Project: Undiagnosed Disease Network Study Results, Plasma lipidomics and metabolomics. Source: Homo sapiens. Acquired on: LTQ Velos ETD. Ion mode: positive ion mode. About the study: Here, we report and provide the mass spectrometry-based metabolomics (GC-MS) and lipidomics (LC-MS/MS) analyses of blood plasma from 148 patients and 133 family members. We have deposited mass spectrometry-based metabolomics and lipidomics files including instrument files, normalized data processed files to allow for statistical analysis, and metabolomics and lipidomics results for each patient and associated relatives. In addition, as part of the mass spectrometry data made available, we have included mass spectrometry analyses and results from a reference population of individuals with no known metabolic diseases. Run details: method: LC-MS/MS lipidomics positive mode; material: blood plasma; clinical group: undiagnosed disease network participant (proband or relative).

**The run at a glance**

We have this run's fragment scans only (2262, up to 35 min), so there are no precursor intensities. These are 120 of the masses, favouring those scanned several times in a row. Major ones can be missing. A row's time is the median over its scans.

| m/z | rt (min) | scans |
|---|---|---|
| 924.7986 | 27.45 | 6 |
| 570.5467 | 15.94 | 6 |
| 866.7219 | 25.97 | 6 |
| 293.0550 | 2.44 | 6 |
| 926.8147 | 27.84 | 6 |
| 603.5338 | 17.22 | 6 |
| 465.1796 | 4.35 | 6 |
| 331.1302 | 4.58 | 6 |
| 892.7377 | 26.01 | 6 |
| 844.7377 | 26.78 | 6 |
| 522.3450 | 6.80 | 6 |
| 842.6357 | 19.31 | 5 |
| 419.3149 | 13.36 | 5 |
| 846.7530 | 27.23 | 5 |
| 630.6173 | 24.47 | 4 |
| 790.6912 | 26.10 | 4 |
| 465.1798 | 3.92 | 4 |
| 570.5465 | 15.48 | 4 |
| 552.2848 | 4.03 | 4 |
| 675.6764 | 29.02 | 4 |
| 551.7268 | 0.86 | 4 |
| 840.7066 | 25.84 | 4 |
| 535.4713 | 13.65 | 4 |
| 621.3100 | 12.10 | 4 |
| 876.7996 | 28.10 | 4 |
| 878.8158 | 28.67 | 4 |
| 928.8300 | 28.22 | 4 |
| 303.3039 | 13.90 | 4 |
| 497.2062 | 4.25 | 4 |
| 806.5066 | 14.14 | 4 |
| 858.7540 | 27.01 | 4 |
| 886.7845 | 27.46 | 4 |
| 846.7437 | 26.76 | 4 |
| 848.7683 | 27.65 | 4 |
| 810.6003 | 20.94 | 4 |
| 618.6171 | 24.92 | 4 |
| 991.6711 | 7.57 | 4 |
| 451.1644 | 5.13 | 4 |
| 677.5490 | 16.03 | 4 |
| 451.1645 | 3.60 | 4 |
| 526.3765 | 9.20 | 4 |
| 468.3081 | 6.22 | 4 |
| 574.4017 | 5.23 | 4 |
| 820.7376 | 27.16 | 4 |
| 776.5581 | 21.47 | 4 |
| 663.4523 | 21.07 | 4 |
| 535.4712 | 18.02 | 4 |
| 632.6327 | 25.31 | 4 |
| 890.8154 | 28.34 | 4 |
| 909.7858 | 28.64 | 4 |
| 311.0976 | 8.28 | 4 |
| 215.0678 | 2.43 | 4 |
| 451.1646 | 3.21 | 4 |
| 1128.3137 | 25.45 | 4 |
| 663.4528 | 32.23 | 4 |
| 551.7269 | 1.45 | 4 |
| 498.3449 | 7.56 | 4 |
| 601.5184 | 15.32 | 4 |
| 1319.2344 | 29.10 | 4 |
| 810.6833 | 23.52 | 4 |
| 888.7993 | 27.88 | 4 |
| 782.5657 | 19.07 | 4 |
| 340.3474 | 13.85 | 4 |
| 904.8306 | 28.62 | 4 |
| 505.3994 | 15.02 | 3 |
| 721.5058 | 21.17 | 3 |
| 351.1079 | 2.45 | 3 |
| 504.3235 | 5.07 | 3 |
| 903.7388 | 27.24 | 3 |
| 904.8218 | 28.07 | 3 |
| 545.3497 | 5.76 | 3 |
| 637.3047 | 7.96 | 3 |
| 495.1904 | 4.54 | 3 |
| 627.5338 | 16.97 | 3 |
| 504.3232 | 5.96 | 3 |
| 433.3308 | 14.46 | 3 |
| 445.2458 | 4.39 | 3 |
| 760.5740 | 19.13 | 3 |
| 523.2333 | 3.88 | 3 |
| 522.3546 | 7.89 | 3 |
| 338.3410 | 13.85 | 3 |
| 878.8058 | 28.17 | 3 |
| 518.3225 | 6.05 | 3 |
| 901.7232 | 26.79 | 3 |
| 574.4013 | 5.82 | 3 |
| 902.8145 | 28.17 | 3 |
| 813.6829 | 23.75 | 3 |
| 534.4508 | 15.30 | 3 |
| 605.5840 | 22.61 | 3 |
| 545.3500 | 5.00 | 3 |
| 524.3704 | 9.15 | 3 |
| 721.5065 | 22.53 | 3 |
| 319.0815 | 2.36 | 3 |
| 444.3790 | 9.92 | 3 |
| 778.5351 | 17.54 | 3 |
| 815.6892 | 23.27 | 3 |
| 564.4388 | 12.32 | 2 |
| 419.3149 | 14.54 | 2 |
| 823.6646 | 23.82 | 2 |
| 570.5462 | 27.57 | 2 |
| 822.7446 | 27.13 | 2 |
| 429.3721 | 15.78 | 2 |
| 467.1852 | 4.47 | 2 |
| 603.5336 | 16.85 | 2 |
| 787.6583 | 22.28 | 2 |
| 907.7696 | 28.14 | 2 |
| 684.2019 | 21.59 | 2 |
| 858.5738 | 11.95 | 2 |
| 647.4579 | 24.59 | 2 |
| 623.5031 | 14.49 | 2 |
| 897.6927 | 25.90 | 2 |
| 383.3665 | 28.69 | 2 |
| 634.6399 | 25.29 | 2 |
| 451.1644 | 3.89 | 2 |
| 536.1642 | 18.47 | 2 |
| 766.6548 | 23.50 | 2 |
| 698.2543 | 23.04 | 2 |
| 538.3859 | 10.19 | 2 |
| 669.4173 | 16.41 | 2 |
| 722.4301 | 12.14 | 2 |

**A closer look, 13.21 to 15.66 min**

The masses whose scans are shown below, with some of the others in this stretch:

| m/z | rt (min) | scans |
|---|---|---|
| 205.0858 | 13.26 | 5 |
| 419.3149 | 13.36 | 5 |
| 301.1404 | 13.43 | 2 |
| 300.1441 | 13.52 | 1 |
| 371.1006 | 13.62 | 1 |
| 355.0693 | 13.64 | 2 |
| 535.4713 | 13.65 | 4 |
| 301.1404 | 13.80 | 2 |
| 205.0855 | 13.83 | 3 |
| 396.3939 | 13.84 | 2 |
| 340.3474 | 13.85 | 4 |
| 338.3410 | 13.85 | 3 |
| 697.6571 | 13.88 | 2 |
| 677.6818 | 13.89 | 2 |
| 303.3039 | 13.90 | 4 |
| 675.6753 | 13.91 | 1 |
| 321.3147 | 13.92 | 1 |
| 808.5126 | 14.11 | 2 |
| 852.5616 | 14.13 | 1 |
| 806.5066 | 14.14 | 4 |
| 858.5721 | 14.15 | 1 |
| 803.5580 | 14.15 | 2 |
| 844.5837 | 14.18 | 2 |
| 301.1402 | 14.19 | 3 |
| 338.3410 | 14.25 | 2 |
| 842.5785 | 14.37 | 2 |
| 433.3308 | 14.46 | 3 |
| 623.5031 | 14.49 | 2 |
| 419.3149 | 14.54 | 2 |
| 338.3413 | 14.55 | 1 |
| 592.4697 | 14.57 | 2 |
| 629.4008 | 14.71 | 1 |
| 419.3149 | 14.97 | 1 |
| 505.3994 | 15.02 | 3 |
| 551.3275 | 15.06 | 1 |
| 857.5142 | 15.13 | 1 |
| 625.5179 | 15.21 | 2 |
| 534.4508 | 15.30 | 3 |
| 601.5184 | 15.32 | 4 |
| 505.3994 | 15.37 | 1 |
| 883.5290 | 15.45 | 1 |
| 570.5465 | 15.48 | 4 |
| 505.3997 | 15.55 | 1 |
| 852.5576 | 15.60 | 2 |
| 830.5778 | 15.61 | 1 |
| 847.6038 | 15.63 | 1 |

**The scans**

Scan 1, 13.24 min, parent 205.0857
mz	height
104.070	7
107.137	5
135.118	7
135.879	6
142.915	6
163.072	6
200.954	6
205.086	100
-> Composition C12H13O3+; not identified further. A better scan would help confirm this.

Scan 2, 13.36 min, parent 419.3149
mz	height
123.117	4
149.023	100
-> Tentatively Diisononyl phthalate, CC(C)CCCCCCOC(=O)c1ccccc1C(=O)OCCCCCCC(C)C or a related isomer (C26H42O4, [M+H]+).
Fragment ions:
- 123.117 = C9H15+
- 149.023 = C8H5O3+

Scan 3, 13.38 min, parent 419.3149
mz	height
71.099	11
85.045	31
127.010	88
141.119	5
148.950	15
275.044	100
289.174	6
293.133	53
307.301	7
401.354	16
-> Composition C26H43O4+; not identified further. A better scan would help confirm this. Some main peaks are unassigned, so the spectrum may be mixed.

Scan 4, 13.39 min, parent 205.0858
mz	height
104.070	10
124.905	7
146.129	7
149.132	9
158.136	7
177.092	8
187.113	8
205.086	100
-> Composition C12H13O3+; not identified further. A better scan would help confirm this.

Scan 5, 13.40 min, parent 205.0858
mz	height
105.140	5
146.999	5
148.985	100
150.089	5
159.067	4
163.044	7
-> Composition C12H13O3+; not identified further. A better scan would help confirm this. Some main peaks are unassigned, so the spectrum may be mixed.

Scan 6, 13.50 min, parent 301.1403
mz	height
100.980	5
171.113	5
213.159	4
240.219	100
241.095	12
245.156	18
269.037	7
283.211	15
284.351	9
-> Composition C16H22NaO4+; not identified further. This ion alone may not settle the call.

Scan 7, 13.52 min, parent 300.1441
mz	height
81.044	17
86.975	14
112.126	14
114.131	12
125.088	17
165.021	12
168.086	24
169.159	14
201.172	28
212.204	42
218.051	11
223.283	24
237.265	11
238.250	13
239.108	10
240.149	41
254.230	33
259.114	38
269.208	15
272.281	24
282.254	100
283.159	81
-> Small ions: 169.159 C11H21O+, 81.044 C4H5N2+.

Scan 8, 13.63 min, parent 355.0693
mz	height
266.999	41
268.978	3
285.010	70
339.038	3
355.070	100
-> Likely siloxane background ion.

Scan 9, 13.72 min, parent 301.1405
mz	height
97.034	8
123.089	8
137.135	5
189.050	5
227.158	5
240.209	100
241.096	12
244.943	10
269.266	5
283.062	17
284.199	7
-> Best ion formula, uncertain: C16H22NaO4+. A better scan would help confirm this.

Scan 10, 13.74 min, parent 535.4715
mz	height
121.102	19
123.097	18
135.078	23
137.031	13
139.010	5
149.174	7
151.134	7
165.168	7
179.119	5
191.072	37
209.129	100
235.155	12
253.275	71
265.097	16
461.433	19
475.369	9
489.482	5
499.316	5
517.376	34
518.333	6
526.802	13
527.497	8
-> Composition C34H63O4+; not identified further. A better scan would help confirm this. Some main peaks are unassigned, so the spectrum may be mixed.

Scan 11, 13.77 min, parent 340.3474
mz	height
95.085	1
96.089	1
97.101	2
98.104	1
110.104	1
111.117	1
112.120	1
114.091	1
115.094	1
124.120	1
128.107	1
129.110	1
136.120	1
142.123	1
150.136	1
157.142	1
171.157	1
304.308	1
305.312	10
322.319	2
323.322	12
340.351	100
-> Best ion formula, uncertain: C22H44NO+. What was isolated is the M+2 isotope of that ion.

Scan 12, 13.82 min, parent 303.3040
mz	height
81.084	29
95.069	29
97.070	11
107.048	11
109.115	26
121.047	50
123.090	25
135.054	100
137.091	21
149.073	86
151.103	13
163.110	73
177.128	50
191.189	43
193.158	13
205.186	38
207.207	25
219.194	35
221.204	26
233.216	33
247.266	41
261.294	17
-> Composition C22H39+; not identified further. A better scan would help confirm this. Some main peaks are unassigned, so the spectrum may be mixed.

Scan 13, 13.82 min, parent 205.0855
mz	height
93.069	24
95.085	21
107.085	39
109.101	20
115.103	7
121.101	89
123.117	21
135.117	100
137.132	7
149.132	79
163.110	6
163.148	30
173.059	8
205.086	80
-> Composition C12H13O3+; not identified further.

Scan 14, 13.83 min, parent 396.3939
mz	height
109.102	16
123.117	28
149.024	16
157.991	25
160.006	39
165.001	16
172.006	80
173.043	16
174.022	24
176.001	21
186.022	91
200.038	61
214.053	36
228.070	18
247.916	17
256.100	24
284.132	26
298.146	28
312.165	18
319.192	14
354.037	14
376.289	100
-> Small ions: 123.117 C9H15+, 109.102 C8H13+.

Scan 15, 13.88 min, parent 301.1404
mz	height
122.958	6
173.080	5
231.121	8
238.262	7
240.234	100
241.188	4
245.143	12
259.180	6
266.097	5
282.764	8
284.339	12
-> Best ion formula, uncertain: C16H22NaO4+. A better scan would help confirm this.

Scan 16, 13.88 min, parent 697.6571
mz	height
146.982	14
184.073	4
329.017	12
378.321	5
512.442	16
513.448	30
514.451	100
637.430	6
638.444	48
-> Composition C44H86N2NaO2+; not identified further. This ion alone may not settle the call.

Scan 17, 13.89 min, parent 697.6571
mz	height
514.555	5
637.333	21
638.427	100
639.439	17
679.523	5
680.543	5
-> Composition C44H86N2NaO2+; not identified further. This ion alone may not settle the call. Some main peaks are unassigned, so the spectrum may be mixed.

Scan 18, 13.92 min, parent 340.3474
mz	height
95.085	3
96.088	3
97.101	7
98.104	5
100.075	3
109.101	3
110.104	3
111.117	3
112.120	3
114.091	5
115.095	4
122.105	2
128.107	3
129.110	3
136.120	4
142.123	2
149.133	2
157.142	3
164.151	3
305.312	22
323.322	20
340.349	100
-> Neutral losses: NH3 to 323.322, H2O + NH3 to 305.312. Small ions: 128.107 C7H14NO+, 114.091 C6H12NO+, 111.117 C8H15+, 100.075 C5H10NO+, 97.101 C7H13+, 95.085 C7H11+.

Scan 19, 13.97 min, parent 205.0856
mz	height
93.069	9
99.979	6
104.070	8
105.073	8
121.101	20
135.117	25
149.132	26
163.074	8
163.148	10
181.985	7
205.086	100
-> Composition C12H13O3+; not identified further. A better scan would help confirm this.

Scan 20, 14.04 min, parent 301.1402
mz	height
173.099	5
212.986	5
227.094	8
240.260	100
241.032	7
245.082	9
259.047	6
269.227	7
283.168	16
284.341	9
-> Composition C16H22NaO4+; not identified further. This ion alone may not settle the call.

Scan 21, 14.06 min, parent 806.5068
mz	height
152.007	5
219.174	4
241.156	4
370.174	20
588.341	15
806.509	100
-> Tentatively CC(C)Cc1cc(Cn2c(=O)n(Cc3cc(CC(C)C)c(O)c(C(C)(C)C)c3)c(=O)n(Cc3cc(CC(C)C)c(O)c(C(C)(C)C)c3)c2=O)cc(C(C)(C)C)c1O or a related isomer (C48H69N3O6, [M+Na]+). Class: Benzene and substituted derivatives.
Fragment ions:
- 152.007 = C3H3N3NaO3+
- 219.174 = C15H23O+
- 241.156 = C15H22NaO+
- 370.174 = C18H25N3NaO4+
- 806.509 = C48H69N3NaO6+ (precursor)

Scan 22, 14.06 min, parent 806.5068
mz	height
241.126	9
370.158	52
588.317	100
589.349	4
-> Ion C48H69N3NaO6+, likely [M+Na]+ of C48H69N3O6; structure open. A better scan would help confirm this.
Fragment ions:
- 588.317 = C33H45N2NaO6+•
- 589.349 = C35H50NaO6+

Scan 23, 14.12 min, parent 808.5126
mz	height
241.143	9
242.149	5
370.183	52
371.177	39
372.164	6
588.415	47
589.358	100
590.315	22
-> Best ion formula, uncertain: C48H69N3NaO6+. What was isolated is the M+2 isotope of that ion.

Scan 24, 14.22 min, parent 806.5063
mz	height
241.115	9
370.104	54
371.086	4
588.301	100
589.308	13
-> Best ion formula, uncertain: C48H69N3NaO6+. A better scan would help confirm this.

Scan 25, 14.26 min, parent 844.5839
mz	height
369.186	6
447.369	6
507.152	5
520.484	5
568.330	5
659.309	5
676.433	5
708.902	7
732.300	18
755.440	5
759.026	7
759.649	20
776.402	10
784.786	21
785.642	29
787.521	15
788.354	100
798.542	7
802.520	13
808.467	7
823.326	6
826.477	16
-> Best ion formula, uncertain: C49H83NO8P+. Some main peaks are unassigned, so the spectrum may be mixed.

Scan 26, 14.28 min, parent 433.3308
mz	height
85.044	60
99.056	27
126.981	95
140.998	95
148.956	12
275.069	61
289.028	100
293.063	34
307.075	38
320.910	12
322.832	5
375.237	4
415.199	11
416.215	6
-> Best ion formula, uncertain: C27H45O4+. A better scan would help confirm this. Some main peaks are unassigned, so the spectrum may be mixed.

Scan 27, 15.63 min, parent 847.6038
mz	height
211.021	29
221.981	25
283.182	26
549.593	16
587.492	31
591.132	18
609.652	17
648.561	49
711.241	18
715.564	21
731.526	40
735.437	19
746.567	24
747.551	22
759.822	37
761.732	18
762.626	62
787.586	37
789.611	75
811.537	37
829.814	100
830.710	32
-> Neutral losses: C2H4O2 to 787.586, C5H8O4 to 715.564.

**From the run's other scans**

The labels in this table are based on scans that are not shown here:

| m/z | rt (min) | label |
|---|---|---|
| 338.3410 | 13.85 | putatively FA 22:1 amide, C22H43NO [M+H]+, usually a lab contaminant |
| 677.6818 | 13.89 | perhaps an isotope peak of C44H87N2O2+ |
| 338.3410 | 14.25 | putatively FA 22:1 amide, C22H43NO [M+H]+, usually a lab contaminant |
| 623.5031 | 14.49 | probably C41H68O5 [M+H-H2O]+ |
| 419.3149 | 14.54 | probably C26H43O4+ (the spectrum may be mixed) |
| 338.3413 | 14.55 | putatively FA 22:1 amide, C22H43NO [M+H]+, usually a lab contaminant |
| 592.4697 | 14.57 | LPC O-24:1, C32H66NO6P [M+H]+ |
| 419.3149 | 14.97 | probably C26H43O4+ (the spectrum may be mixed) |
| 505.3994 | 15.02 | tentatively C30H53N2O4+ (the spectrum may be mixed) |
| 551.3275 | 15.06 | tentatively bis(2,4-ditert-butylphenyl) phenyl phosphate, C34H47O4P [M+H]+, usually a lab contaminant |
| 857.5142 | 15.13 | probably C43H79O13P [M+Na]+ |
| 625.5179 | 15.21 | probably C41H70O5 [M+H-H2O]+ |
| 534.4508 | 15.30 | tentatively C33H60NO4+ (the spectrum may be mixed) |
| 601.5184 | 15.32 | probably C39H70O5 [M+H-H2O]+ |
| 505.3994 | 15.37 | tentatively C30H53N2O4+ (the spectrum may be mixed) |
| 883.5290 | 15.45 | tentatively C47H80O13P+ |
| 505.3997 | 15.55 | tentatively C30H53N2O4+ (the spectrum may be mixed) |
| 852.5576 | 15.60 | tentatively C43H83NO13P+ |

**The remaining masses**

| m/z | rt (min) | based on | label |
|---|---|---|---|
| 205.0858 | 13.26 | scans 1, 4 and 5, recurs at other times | probably C12H13O3+ (perhaps background, or a peak's tail) |
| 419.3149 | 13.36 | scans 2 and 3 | tentatively Diisononyl phthalate or an isomer, C26H42O4 [M+H]+, usually a lab contaminant |
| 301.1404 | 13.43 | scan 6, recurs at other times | probably C16H22NaO4+ (perhaps background, or a peak's tail) |
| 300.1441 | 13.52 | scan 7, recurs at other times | unknown (perhaps background, or a peak's tail) |
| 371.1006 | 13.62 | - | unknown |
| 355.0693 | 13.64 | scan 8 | probably a siloxane background ion |
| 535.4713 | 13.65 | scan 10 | probably C34H63O4+ (the spectrum may be mixed) |
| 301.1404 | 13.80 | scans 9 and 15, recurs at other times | tentatively C16H22NaO4+ (perhaps background, or a peak's tail) |
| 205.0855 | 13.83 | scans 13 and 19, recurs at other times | probably C12H13O3+ (perhaps background, or a peak's tail) |
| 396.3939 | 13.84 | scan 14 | unknown |
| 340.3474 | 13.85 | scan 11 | perhaps an isotope peak of C22H44NO+ |
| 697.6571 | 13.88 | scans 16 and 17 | probably C44H86N2NaO2+ |
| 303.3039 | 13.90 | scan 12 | probably C22H39+ (the spectrum may be mixed) |
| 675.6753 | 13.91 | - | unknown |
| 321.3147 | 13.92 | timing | probably [M+H-NH3]+ of the molecule that gives 338.3410 (putatively FA 22:1 amide), usually a lab contaminant |
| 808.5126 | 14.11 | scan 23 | perhaps an isotope peak of C48H69N3NaO6+ |
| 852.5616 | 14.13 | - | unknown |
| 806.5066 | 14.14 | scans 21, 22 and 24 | tentatively CC(C)Cc1cc(Cn2c(=O)n(Cc3cc(CC(C)C)c(O)c(C(C)(C)C)c3)c(=O)n(Cc3cc(CC(C)C)c(O)c(C(C)(C)C)c3)c2=O)cc(C(C)(C)C)c1O or an isomer, C48H69N3O6 [M+Na]+, usually a lab contaminant |
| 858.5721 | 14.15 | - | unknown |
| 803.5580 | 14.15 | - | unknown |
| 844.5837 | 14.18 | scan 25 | tentatively C49H83NO8P+ (the spectrum may be mixed) |
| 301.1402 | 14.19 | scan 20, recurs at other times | probably C16H22NaO4+ (perhaps background, or a peak's tail) |
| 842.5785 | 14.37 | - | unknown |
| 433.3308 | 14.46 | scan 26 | tentatively C27H45O4+ (the spectrum may be mixed) |
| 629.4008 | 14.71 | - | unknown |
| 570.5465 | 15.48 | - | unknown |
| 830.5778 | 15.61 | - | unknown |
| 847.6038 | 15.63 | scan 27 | unknown |

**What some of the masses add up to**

- At 13.85 min, 2 masses probably come from one molecule, putatively FA 22:1 amide (C22H43NO), usually a lab contaminant: 338.3410 [M+H]+ and 321.3147 [M+H-NH3]+.